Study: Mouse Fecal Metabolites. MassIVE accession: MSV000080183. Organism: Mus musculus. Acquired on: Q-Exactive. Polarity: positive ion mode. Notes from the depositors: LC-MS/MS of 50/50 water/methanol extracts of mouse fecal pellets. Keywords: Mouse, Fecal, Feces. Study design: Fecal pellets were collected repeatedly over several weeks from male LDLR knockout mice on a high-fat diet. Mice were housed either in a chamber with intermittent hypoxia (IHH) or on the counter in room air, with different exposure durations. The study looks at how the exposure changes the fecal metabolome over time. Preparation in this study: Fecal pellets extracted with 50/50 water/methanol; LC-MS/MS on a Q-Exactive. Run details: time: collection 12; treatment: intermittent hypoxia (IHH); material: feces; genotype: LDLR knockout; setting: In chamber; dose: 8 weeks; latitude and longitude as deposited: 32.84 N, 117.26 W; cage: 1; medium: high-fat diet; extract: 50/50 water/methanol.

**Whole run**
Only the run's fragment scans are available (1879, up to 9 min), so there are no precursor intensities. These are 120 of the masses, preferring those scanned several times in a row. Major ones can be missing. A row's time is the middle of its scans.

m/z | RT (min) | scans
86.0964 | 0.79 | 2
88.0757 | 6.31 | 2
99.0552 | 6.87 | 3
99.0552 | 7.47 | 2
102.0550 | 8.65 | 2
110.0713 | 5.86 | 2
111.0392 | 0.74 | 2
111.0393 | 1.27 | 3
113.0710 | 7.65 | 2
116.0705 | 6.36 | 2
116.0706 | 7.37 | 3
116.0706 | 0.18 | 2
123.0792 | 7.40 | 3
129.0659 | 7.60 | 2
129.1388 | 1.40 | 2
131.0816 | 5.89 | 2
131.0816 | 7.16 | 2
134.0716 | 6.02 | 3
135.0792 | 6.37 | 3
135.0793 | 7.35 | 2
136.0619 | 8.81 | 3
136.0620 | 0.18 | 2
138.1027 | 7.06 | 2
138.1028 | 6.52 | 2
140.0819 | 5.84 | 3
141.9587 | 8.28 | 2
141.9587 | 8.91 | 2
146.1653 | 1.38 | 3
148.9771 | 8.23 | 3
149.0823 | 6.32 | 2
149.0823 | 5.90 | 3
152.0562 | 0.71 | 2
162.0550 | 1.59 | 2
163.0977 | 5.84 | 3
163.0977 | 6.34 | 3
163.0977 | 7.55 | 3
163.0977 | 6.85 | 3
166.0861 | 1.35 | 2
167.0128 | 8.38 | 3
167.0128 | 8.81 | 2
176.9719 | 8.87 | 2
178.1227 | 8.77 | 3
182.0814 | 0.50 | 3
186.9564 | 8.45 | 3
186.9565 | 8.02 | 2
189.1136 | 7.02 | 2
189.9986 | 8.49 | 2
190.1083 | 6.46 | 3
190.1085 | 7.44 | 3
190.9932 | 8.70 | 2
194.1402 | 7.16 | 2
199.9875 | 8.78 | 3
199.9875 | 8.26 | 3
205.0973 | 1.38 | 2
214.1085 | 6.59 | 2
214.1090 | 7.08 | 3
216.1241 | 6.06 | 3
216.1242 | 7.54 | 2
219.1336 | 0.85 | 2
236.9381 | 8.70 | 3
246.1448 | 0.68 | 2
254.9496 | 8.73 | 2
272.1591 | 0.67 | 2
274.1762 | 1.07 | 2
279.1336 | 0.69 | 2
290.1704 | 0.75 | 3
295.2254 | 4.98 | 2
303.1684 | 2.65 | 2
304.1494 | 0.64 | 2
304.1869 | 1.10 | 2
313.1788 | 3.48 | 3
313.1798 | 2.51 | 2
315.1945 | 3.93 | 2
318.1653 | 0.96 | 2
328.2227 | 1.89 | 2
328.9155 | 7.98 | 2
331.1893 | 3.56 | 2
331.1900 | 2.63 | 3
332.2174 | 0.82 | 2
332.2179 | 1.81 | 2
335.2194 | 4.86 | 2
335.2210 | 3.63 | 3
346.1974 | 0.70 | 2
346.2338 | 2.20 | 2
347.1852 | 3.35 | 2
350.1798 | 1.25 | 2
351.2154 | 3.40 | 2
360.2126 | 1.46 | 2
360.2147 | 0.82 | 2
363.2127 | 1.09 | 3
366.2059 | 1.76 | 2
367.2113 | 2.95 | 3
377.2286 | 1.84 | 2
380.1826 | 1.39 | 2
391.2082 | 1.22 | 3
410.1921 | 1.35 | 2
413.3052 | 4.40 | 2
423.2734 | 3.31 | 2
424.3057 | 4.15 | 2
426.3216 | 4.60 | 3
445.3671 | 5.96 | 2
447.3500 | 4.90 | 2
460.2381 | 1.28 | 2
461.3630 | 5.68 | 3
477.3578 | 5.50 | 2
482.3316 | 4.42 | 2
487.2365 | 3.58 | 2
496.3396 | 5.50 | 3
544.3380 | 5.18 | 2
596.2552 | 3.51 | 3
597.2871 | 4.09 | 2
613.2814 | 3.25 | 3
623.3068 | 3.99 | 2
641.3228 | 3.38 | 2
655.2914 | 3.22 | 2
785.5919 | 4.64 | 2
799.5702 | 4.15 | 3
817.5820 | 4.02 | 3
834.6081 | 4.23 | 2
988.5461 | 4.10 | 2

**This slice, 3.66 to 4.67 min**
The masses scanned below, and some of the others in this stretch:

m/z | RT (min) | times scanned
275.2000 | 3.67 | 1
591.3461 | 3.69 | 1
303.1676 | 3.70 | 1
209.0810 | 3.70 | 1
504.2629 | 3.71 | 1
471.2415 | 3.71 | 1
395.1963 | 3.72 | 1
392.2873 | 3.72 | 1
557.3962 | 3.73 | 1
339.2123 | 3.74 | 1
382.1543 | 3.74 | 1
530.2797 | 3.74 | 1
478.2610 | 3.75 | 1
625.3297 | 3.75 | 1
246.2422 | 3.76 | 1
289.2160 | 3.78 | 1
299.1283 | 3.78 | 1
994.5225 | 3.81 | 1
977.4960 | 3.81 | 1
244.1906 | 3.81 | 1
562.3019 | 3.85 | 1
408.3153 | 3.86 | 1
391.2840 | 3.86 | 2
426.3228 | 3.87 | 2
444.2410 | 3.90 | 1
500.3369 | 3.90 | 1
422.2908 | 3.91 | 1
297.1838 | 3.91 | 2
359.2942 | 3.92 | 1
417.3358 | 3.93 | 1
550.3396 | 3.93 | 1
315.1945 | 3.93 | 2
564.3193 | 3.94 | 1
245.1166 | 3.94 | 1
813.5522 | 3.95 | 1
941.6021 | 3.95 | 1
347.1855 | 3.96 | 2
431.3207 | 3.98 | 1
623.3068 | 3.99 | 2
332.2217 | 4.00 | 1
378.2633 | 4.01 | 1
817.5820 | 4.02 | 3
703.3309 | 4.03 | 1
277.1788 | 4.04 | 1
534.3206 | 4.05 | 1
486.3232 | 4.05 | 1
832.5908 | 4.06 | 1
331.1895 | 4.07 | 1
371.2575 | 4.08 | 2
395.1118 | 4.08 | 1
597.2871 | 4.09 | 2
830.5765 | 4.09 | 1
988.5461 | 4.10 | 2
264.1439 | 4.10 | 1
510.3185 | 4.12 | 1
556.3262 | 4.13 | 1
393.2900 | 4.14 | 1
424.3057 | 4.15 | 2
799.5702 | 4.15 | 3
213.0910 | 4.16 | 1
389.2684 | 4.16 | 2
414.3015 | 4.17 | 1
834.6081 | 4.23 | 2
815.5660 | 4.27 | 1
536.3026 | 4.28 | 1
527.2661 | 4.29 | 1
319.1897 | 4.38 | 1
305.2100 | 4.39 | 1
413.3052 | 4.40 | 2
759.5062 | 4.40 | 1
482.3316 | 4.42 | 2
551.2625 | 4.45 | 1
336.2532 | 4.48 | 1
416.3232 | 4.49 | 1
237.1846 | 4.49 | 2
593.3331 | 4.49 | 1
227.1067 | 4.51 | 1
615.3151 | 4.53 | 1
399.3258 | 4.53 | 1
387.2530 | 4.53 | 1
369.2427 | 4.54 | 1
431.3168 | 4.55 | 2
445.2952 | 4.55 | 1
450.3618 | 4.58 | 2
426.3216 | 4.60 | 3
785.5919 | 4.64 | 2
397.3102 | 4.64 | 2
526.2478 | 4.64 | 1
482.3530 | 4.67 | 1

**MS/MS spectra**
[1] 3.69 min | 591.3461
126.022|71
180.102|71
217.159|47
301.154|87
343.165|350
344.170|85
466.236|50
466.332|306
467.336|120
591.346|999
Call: No annotation.

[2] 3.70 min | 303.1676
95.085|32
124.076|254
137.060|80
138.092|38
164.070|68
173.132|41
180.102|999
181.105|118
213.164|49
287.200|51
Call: Ion C17H23N2O3+, likely [M+H]+ of C17H22N2O3; structure open. Estimated probability 0.72.
Assigned peaks: 213.164 = C16H21+ (CH2N2O3 lost); 180.102 = C10H14NO2+ (C7H9NO lost); 173.132 = C13H17+ (C4H6N2O3 lost); 164.070 = C9H10NO2+ (C8H13NO lost); 137.060 = C8H9O2+ (C9H14N2O lost); 124.076 = C7H10NO+ (C10H13NO2 lost)

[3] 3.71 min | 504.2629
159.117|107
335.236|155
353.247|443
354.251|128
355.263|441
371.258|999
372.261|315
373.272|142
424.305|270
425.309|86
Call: The ion is C24H42NO8S+. A better scan would help confirm this.

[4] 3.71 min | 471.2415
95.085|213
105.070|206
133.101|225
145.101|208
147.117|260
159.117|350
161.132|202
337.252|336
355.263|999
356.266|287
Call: Best ion formula, uncertain: C24H39O7S+. Estimated probability 0.74. Class: Steroids and steroid derivatives.
Assigned peaks: 161.132 = C12H17+; 159.117 = C12H15+; 147.117 = C11H15+; 145.101 = C11H13+; 133.101 = C10H13+; 105.070 = C8H9+; 95.085 = C7H11+

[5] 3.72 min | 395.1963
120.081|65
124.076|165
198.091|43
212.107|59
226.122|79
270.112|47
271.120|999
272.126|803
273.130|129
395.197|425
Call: Best ion formula, uncertain: C23H27N2O4+. Estimated probability 0.81.
Assigned peaks: 395.197 = C23H27N2O4+ (precursor); 272.126 = C16H18NO3+ (C7H9NO lost); 271.120 = C16H17NO3+•; 270.112 = C16H16NO3+ (C7H11NO lost); 226.122 = C15H16NO+ (C8H11NO3 lost); 212.107 = C14H14NO+ (C9H13NO3 lost); 198.091 = C13H12NO+ (C10H15NO3 lost); 124.076 = C7H10NO+; 120.081 = C8H10N+

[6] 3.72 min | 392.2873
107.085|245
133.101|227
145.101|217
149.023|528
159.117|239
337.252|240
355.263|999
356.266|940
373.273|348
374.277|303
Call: The ion is C24H39O4+. Estimated probability 0.97. Class: Steroids and steroid derivatives. What was isolated is the M+1 isotope of that ion.

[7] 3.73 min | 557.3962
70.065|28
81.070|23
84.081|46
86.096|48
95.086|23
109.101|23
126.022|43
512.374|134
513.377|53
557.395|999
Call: Neutral losses: CH3NO to 512.374. Fragments with one fitting formula: 109.101 C8H13+, 95.086 C7H11+, 86.096 C5H12N+, 84.081 C5H10N+, 81.070 C6H9+, 70.065 C4H8N+. Often a marker: 86.096 (leucine or isoleucine immonium), 84.081 (lysine or pipecolate immonium), 70.065 (proline immonium); isomers are possible.

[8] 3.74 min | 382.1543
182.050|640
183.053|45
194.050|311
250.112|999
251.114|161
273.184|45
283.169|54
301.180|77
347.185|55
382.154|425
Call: Likely CSc1nc(NCC=C(C)C)c2ncn(C3OC(CO)C(O)C3O)c2n1 (C16H23N5O4S, [M+H]+). Estimated probability 0.73. Class: Purine nucleosides.
Assigned peaks: 382.154 = C16H24N5O4S+ (precursor); 250.112 = C11H16N5S+ (*n1cnc2c(NCC=C(C)C)nc(SC)nc21); 182.050 = C6H8N5S+
Possible structures for C16H23N5O4S [M+H]+ (probability): CSc1nc(NCC=C(C)C)c2ncn(C3OC(CO)C(O)C3O)c2n1: 0.73; not listed: 0.27

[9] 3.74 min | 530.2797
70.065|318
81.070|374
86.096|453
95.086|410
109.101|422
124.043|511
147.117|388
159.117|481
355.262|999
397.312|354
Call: Best ion formula, uncertain: C22H44NO13+. The call may need more than this one scan. Estimated probability 0.62.
Assigned peaks: 159.117 = C12H15+; 147.117 = C11H15+; 109.101 = C8H13+; 95.086 = C7H11+; 81.070 = C6H9+

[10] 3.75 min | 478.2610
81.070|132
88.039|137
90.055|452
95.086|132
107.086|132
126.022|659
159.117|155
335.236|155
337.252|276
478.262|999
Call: Likely CC(CCC(=O)NCCS(=O)(=O)O)C1CCC2C3C(O)CC4CC(=O)CCC4(C)C3CC(O)C12C or a close isomer (C26H43NO7S, [M+H-2H2O]+). A better scan would help confirm this. Estimated probability 0.75.
Assigned peaks: 478.262 = C26H40NO5S+ (precursor); 337.252 = C24H33O+ (C2H7NO4S lost); 335.236 = C24H31O+; 159.117 = C12H15+; 126.022 = C2H8NO3S+; 107.086 = C8H11+; 95.086 = C7H11+; 90.055 = C3H8NO2+; 88.039 = C3H6NO2+; 81.070 = C6H9+

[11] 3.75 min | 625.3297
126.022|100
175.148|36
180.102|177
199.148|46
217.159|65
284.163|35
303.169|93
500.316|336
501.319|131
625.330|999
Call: No confident match or formula.

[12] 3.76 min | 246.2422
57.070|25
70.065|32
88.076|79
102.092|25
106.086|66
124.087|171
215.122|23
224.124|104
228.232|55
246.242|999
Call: The ion is C14H32NO2+. Estimated probability 1.00. Class: Fatty Acyls.
Assigned peaks: 246.242 = C14H32NO2+ (precursor); 228.232 = C14H30NO+ (H2O lost); 57.070 = C4H9+ (C10H23NO2 lost)

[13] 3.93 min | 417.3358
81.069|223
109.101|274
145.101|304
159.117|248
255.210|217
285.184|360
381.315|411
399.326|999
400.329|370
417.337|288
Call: Ion C27H45O3+, likely [M+H-2H2O]+ of C27H48O5; structure open. Estimated probability 0.84. Class: Steroids and steroid derivatives.
Assigned peaks: 417.337 = C27H45O3+ (precursor); 399.326 = C27H43O2+ (H2O lost); 381.315 = C27H41O+ (2 H2O lost); 255.210 = C19H27+ (C8H18O3 lost); 159.117 = C12H15+; 145.101 = C11H13+; 109.101 = C8H13+; 81.069 = C6H9+
Possible structures (probability): 5beta-Bufol, CC(CCCC(C)(O)CO)C1CCC2C3C(O)CC4CC(O)CCC4(C)C3CC(O)C12C as [M+H-2H2O]+: 0.10; Secalciferol, C=C1CCC(O)CC1=CC=C1CCCC2(C)C1CCC2C(C)CCC(O)C(C)(C)O as [M+H]+: 0.08; 5b-Cholestane-3a,7a,12a,24,25-pentol, CC(CCC(O)C(C)(C)O)C1CCC2C3C(O)CC4CC(O)CCC4(C)C3CC(O)C12C as [M+H-2H2O]+: 0.05; not listed: 0.77

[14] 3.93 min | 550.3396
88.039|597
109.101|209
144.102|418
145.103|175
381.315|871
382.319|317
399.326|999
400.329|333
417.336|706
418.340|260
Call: The ion is C27H52NO8S+.

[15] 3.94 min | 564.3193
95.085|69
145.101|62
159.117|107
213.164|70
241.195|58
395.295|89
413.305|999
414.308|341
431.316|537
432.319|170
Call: Ion C27H50NO9S+, likely [M+NH4]+ of C27H46O9S; structure open.

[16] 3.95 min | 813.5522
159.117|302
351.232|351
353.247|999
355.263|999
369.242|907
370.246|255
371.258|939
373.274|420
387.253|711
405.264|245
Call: Best ion formula, uncertain: C48H77O10+. Estimated probability 0.79. Class: Steroids and steroid derivatives.
Assigned peaks: 405.264 = C24H37O5+; 387.253 = C24H35O4+; 373.274 = C24H37O3+; 371.258 = C24H35O3+; 369.242 = C24H33O3+; 355.263 = C24H35O2+; 353.247 = C24H33O2+; 351.232 = C24H31O2+; 159.117 = C12H15+

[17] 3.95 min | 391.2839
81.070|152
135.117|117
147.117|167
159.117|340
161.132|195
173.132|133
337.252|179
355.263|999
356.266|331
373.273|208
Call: Likely cholic acid, CC(CCC(=O)O)C1CCC2C3C(O)CC4CC(O)CCC4(C)C3CC(O)C12C or a close isomer (C24H40O5, [M+H-H2O]+). Estimated probability 0.74.
Assigned peaks: 373.273 = C24H37O3+ (H2O lost); 355.263 = C24H35O2+ (2 H2O lost); 337.252 = C24H33O+ (3 H2O lost); 173.132 = C13H17+; 161.132 = C12H17+; 159.117 = C12H15+; 147.117 = C11H15+; 135.117 = C10H15+; 81.070 = C6H9+
Possible structures (probability): cholic acid, CC(CCC(=O)O)C1CCC2C3C(O)CC4CC(O)CCC4(C)C3CC(O)C12C as [M+H-H2O]+: 0.35; CC(CCC(=O)O)C1CCC2C3CCC4CC(O)CCC4(C)C34OC4CC12C as [M+H]+: 0.04; 3beta-Hydroxy-11-oxo-5beta-cholan-24-oic Acid, CC(CCC(=O)O)C1CCC2C3CCC4CC(O)CCC4(C)C3C(=O)CC12C as [M+H]+: 0.04; CC(CCC(=O)O)C1CCC2C3C(O)CC4CC(O)CCC4(C)C3C(O)CC12C as [M+H-H2O]+: 0.04; 3alpha,12alpha,15alpha-Trihydroxy-5beta-cholan-24-oic Acid, CC(CCC(=O)O)C1CC(O)C2C3CCC4CC(O)CCC4(C)C3CC(O)C12C as [M+H-H2O]+: 0.04; not listed: 0.49

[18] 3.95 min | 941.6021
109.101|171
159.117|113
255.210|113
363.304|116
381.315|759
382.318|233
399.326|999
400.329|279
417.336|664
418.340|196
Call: Fragments with one fitting formula: 159.117 C12H15+, 109.101 C8H13+.

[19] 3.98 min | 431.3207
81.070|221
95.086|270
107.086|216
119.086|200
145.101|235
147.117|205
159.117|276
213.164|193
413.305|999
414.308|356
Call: Fragments with one fitting formula: 159.117 C12H15+, 147.117 C11H15+, 145.101 C11H13+, 119.086 C9H11+, 107.086 C8H11+, 95.086 C7H11+, 81.070 C6H9+.

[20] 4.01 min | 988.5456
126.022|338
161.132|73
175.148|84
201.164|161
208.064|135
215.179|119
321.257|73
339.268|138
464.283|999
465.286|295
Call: Fragments with one fitting formula: 161.132 C12H17+.

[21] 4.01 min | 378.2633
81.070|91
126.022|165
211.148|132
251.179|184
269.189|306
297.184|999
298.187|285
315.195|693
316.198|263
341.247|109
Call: Ion C22H36NO4+, likely [M+NH4]+ of C22H32O4; structure open. Estimated probability 0.88. Class: Prenol lipids.
Assigned peaks: 315.195 = C20H27O3+; 297.184 = C20H25O2+; 269.189 = C19H25O+; 251.179 = C19H23+; 81.070 = C6H9+

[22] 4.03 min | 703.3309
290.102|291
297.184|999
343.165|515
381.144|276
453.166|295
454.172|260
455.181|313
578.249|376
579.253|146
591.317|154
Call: Ion C38H47N4O9+, likely [M+H]+ of C38H46N4O9; structure open. Estimated probability 0.75.
Assigned peaks: 591.317 = C33H43N4O6+ (C5H4O3 lost); 578.249 = C31H36N3O8+ (C7H11NO lost); 453.166 = C24H25N2O7+; 381.144 = C21H21N2O5+; 343.165 = C19H23N2O4+; 297.184 = C20H25O2+; 290.102 = C15H16NO5+

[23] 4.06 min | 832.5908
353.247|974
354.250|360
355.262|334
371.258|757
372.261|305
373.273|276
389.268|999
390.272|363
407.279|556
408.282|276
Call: Best ion formula, uncertain: C48H82NO10+. Estimated probability 0.52.
Assigned peaks: 407.279 = C24H39O5+; 389.268 = C24H37O4+; 373.273 = C24H37O3+; 371.258 = C24H35O3+; 355.262 = C24H35O2+; 353.247 = C24H33O2+

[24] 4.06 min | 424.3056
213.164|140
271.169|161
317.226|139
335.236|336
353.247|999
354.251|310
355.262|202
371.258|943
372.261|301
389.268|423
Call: Tentatively 3-alpha-7-beta-12-keto, CC(CCC(=O)O)C1CCC2C3C(O)CC4CC(O)CCC4(C)C3CC(=O)C12C (C24H38O5, [M+NH4]+). Estimated probability 0.51. Class: Steroids and steroid derivatives.
Assigned peaks: 389.268 = C24H37O4+ (H2O + NH3 lost); 371.258 = C24H35O3+ (2 H2O + NH3 lost); 353.247 = C24H33O2+; 335.236 = C24H31O+; 213.164 = C16H21+
Possible structures for C24H38O5 [M+NH4]+ (probability): 3-alpha-7-beta-12-keto, CC(CCC(=O)O)C1CCC2C3C(O)CC4CC(O)CCC4(C)C3CC(=O)C12C: 0.51; CC(CCC(=O)O)C1CCC2C3CC(O)C4CC(O)CCC4(C)C3CC(=O)C12C: 0.04; not listed: 0.45

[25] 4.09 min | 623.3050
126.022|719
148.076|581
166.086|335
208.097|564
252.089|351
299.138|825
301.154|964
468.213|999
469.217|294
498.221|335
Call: Ion C33H43N4O8+, likely [M+H]+ of C33H42N4O8; structure open. A better scan would help confirm this. Estimated probability 0.76.
Assigned peaks: 498.221 = C26H32N3O7+ (C7H11NO lost); 468.213 = C25H30N3O6+ (C8H13NO2 lost); 301.154 = C17H21N2O3+; 299.138 = C17H19N2O3+; 252.089 = C15H12N2O2+•; 208.097 = C11H14NO3+; 166.086 = C9H12NO2+; 148.076 = C9H10NO+

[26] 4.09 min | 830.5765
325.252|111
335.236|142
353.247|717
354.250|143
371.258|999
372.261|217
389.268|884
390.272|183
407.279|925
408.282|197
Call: Elutes with scan 24, and the two masses fit one molecule, C24H38O5, as [M+NH4]+ there and [2M+NH4]+ here. Going by this scan only: Likely 3-Dehydrocholic acid, CC(CCC(=O)O)C1CCC2C3C(O)CC4CC(=O)CCC4(C)C3CC(O)C12C or a close isomer (C24H38O5, [2M+NH4]+). Another ion of the same compound would help confirm this. Estimated probability 0.77.
Assigned peaks: 407.279 = C24H39O5+; 389.268 = C24H37O4+; 371.258 = C24H35O3+; 353.247 = C24H33O2+; 335.236 = C24H31O+; 325.252 = C23H33O+

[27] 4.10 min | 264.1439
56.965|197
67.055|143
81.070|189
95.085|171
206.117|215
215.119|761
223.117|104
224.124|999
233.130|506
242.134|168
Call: Fragments with one fitting formula: 95.085 C7H11+, 81.070 C6H9+, 67.055 C5H7+.

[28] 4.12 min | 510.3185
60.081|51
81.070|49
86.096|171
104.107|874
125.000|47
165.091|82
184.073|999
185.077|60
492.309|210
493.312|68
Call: A weak lead: LPC 16:1;O, C24H48NO8P, [M+H]+. Estimated probability 0.93.
Assigned peaks: 492.309 = C24H47NO7P+ (H2O lost); 184.073 = C5H15NO4P+; 165.091 = C10H13O2+; 125.000 = C2H6O4P+; 104.107 = C5H14NO+; 86.096 = C5H12N+; 81.070 = C6H9+; 60.081 = C3H10N+

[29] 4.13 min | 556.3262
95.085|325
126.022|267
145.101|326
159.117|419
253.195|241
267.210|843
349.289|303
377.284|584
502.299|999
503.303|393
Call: Ion C29H50NO7S+, likely [M+H]+ of C29H49NO7S; structure open. Estimated probability 0.86. Class: Steroids and steroid derivatives.
Assigned peaks: 502.299 = C29H44NO4S+ (3 H2O lost); 377.284 = C27H37O+; 349.289 = C26H37+; 267.210 = C20H27+; 253.195 = C19H25+; 159.117 = C12H15+; 145.101 = C11H13+; 126.022 = C2H8NO3S+; 95.085 = C7H11+

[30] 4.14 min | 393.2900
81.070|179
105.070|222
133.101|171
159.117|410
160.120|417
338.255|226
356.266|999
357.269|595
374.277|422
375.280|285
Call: Neutral losses: H2O to 375.280, 2 H2O to 357.269. Fragments with one fitting formula: 159.117 C12H15+, 133.101 C10H13+, 105.070 C8H9+, 81.070 C6H9+.

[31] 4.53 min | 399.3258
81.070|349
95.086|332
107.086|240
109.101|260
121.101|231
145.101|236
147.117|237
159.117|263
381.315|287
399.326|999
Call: The ion is C27H43O2+. Estimated probability 1.00. Class: Steroids and steroid derivatives.
Assigned peaks: 399.326 = C27H43O2+ (precursor); 381.315 = C27H41O+ (H2O lost); 159.117 = C12H15+; 147.117 = C11H15+; 145.101 = C11H13+; 121.101 = C9H13+; 109.101 = C8H13+; 107.086 = C8H11+; 95.086 = C7H11+; 81.070 = C6H9+

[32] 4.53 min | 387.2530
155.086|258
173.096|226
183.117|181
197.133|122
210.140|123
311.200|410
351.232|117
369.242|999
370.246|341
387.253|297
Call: The ion is C24H35O4+. Estimated probability 1.00. Class: Steroids and steroid derivatives.
Assigned peaks: 387.253 = C24H35O4+ (precursor); 369.242 = C24H33O3+ (H2O lost); 351.232 = C24H31O2+ (2 H2O lost); 311.200 = C21H27O2+ (C3H8O2 lost); 210.140 = C16H18+•; 197.133 = C15H17+ (C9H18O4 lost); 183.117 = C14H15+; 173.096 = C12H13O+; 155.086 = C12H11+
Possible structures (probability): 12alpha-hydroxy-3-oxochola-4,6-dien-24-oate, CC(CCC(=O)O)C1CCC2C3C=CC4=CC(=O)CCC4(C)C3CC(O)C12C as [M+H]+: 0.30; 7alpha,12alpha-dihydroxy-3-oxochol-4-en-24-oate, CC(CCC(=O)O)C1CCC2C3C(O)CC4=CC(=O)CCC4(C)C3CC(O)C12C as [M+H-H2O]+: 0.05; not listed: 0.65

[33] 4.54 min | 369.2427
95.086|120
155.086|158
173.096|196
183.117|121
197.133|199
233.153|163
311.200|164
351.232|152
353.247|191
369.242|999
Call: The ion is C24H33O3+. Estimated probability 0.99. Class: Steroids and steroid derivatives.
Assigned peaks: 369.242 = C24H33O3+ (precursor); 351.232 = C24H31O2+ (H2O lost); 311.200 = C21H27O2+ (C3H6O lost); 233.153 = C15H21O2+ (C9H12O lost); 197.133 = C15H17+ (C9H16O3 lost); 183.117 = C14H15+ (C10H18O3 lost); 173.096 = C12H13O+ (C12H20O2 lost); 155.086 = C12H11+; 95.086 = C7H11+

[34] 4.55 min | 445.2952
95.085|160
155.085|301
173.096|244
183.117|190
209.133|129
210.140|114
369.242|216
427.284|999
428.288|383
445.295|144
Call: The ion is C27H41O5+. Estimated probability 1.00. Class: Steroids and steroid derivatives.
Assigned peaks: 445.295 = C27H41O5+ (precursor); 427.284 = C27H39O4+ (H2O lost); 369.242 = C24H33O3+ (C3H8O2 lost); 210.140 = C16H18+•; 209.133 = C16H17+; 183.117 = C14H15+; 173.096 = C12H13O+; 155.085 = C12H11+; 95.085 = C7H11+

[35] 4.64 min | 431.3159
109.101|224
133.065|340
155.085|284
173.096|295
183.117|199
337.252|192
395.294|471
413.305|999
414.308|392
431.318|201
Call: The ion is C27H43O4+. Estimated probability 0.99.
Assigned peaks: 431.318 = C27H43O4+ (precursor); 413.305 = C27H41O3+ (H2O lost); 395.294 = C27H39O2+ (2 H2O lost); 337.252 = C24H33O+; 183.117 = C14H15+; 173.096 = C12H13O+; 155.085 = C12H11+; 133.065 = C9H9O+; 109.101 = C8H13+

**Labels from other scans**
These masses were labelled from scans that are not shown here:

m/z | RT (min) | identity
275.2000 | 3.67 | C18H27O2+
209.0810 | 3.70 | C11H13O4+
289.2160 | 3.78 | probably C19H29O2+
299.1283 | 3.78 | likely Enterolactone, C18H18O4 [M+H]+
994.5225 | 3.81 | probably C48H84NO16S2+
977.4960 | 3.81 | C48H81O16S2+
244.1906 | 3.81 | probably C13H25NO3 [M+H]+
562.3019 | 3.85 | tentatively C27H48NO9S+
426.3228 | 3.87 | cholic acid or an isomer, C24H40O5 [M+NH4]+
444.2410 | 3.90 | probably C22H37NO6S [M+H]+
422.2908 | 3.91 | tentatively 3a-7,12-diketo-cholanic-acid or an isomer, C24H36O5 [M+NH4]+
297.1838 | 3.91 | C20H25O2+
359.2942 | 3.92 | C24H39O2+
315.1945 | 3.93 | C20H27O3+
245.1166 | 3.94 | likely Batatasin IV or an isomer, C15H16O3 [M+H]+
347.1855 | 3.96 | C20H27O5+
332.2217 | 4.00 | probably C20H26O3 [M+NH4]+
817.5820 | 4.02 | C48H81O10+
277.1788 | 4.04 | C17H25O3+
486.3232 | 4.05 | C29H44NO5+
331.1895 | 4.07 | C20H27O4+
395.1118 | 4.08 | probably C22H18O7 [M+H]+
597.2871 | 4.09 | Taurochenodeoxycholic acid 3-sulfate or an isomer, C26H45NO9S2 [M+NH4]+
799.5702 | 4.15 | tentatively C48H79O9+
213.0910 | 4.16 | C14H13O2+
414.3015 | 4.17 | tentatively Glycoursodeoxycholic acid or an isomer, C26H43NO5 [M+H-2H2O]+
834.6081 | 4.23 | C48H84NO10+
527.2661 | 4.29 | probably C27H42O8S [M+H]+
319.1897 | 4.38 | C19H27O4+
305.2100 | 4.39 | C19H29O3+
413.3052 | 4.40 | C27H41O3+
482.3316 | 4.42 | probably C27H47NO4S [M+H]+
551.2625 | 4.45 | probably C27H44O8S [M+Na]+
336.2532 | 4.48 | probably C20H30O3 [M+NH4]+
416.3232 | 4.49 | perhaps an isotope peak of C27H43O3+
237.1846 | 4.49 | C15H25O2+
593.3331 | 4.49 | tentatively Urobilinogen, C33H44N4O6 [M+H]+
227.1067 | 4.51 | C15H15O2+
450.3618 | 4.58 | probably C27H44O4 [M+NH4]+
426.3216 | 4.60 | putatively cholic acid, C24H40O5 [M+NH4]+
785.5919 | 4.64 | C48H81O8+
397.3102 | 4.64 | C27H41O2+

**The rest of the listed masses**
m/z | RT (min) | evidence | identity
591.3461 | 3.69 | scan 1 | unknown
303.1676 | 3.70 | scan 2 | probably C17H22N2O3 [M+H]+
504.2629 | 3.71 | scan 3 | probably C24H42NO8S+
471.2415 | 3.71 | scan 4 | tentatively C24H39O7S+
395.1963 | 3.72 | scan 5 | tentatively C23H27N2O4+
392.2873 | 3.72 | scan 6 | perhaps an isotope peak of C24H39O4+
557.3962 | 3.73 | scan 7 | unknown
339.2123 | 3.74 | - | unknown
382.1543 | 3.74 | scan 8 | likely CSc1nc(NCC=C(C)C)c2ncn(C3OC(CO)C(O)C3O)c2n1, C16H23N5O4S [M+H]+
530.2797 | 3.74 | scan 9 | tentatively C22H44NO13+
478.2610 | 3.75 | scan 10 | likely CC(CCC(=O)NCCS(=O)(=O)O)C1CCC2C3C(O)CC4CC(=O)CCC4(C)C3CC(O)C12C or an isomer, C26H43NO7S [M+H-2H2O]+
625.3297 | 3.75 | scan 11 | unknown
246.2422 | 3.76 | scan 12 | C14H32NO2+
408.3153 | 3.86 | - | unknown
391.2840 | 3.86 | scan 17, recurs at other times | likely cholic acid or an isomer, C24H40O5 [M+H-H2O]+ (perhaps background, or a peak's tail)
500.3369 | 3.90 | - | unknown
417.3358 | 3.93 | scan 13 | probably C27H48O5 [M+H-2H2O]+
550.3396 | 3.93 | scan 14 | probably C27H52NO8S+
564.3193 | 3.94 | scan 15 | probably C27H46O9S [M+NH4]+
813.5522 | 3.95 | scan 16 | tentatively C48H77O10+
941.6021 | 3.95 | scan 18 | unknown
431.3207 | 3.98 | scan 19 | unknown
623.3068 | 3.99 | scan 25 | probably C33H42N4O8 [M+H]+
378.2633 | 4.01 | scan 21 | probably C22H32O4 [M+NH4]+
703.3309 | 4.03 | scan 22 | probably C38H46N4O9 [M+H]+
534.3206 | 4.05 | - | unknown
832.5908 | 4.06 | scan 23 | tentatively C48H82NO10+
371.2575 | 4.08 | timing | probably [M+H-2H2O]+ of the molecule that gives 830.5765 (likely 3-Dehydrocholic acid or an isomer)
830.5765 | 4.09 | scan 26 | likely 3-Dehydrocholic acid or an isomer, C24H38O5 [2M+NH4]+
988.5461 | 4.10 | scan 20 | unknown
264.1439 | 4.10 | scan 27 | unknown
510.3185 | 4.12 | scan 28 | tentatively LPC 16:1;O, C24H48NO8P [M+H]+
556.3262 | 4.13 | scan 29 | probably C29H49NO7S [M+H]+
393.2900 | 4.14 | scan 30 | unknown
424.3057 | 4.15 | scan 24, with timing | tentatively 3-alpha-7-beta-12-keto, C24H38O5 [M+NH4]+, though it may just be [M+NH4]+ of the molecule that gives 830.5765 (likely 3-Dehydrocholic acid or an isomer)
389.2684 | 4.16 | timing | probably [M+H-H2O]+ of the molecule that gives 830.5765 (likely 3-Dehydrocholic acid or an isomer)
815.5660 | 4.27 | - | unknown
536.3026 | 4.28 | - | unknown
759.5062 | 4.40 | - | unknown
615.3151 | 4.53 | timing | probably [M+Na]+ of the molecule that gives 593.3331 (tentatively Urobilinogen)
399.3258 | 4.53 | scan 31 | C27H43O2+
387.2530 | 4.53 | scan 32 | C24H35O4+
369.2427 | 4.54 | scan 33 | C24H33O3+
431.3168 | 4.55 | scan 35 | C27H43O4+
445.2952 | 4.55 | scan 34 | C27H41O5+
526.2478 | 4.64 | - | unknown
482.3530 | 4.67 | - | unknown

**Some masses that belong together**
- At 4.09 min, 3 masses probably come from one molecule, likely 3-Dehydrocholic acid or an isomer (C24H38O5): 830.5765 [2M+NH4]+, 389.2684 [M+H-H2O]+ and 371.2575 [M+H-2H2O]+.
- At 4.49 min, 2 masses probably come from one molecule, tentatively Urobilinogen (C33H44N4O6): 593.3331 [M+H]+ and 615.3151 [M+Na]+.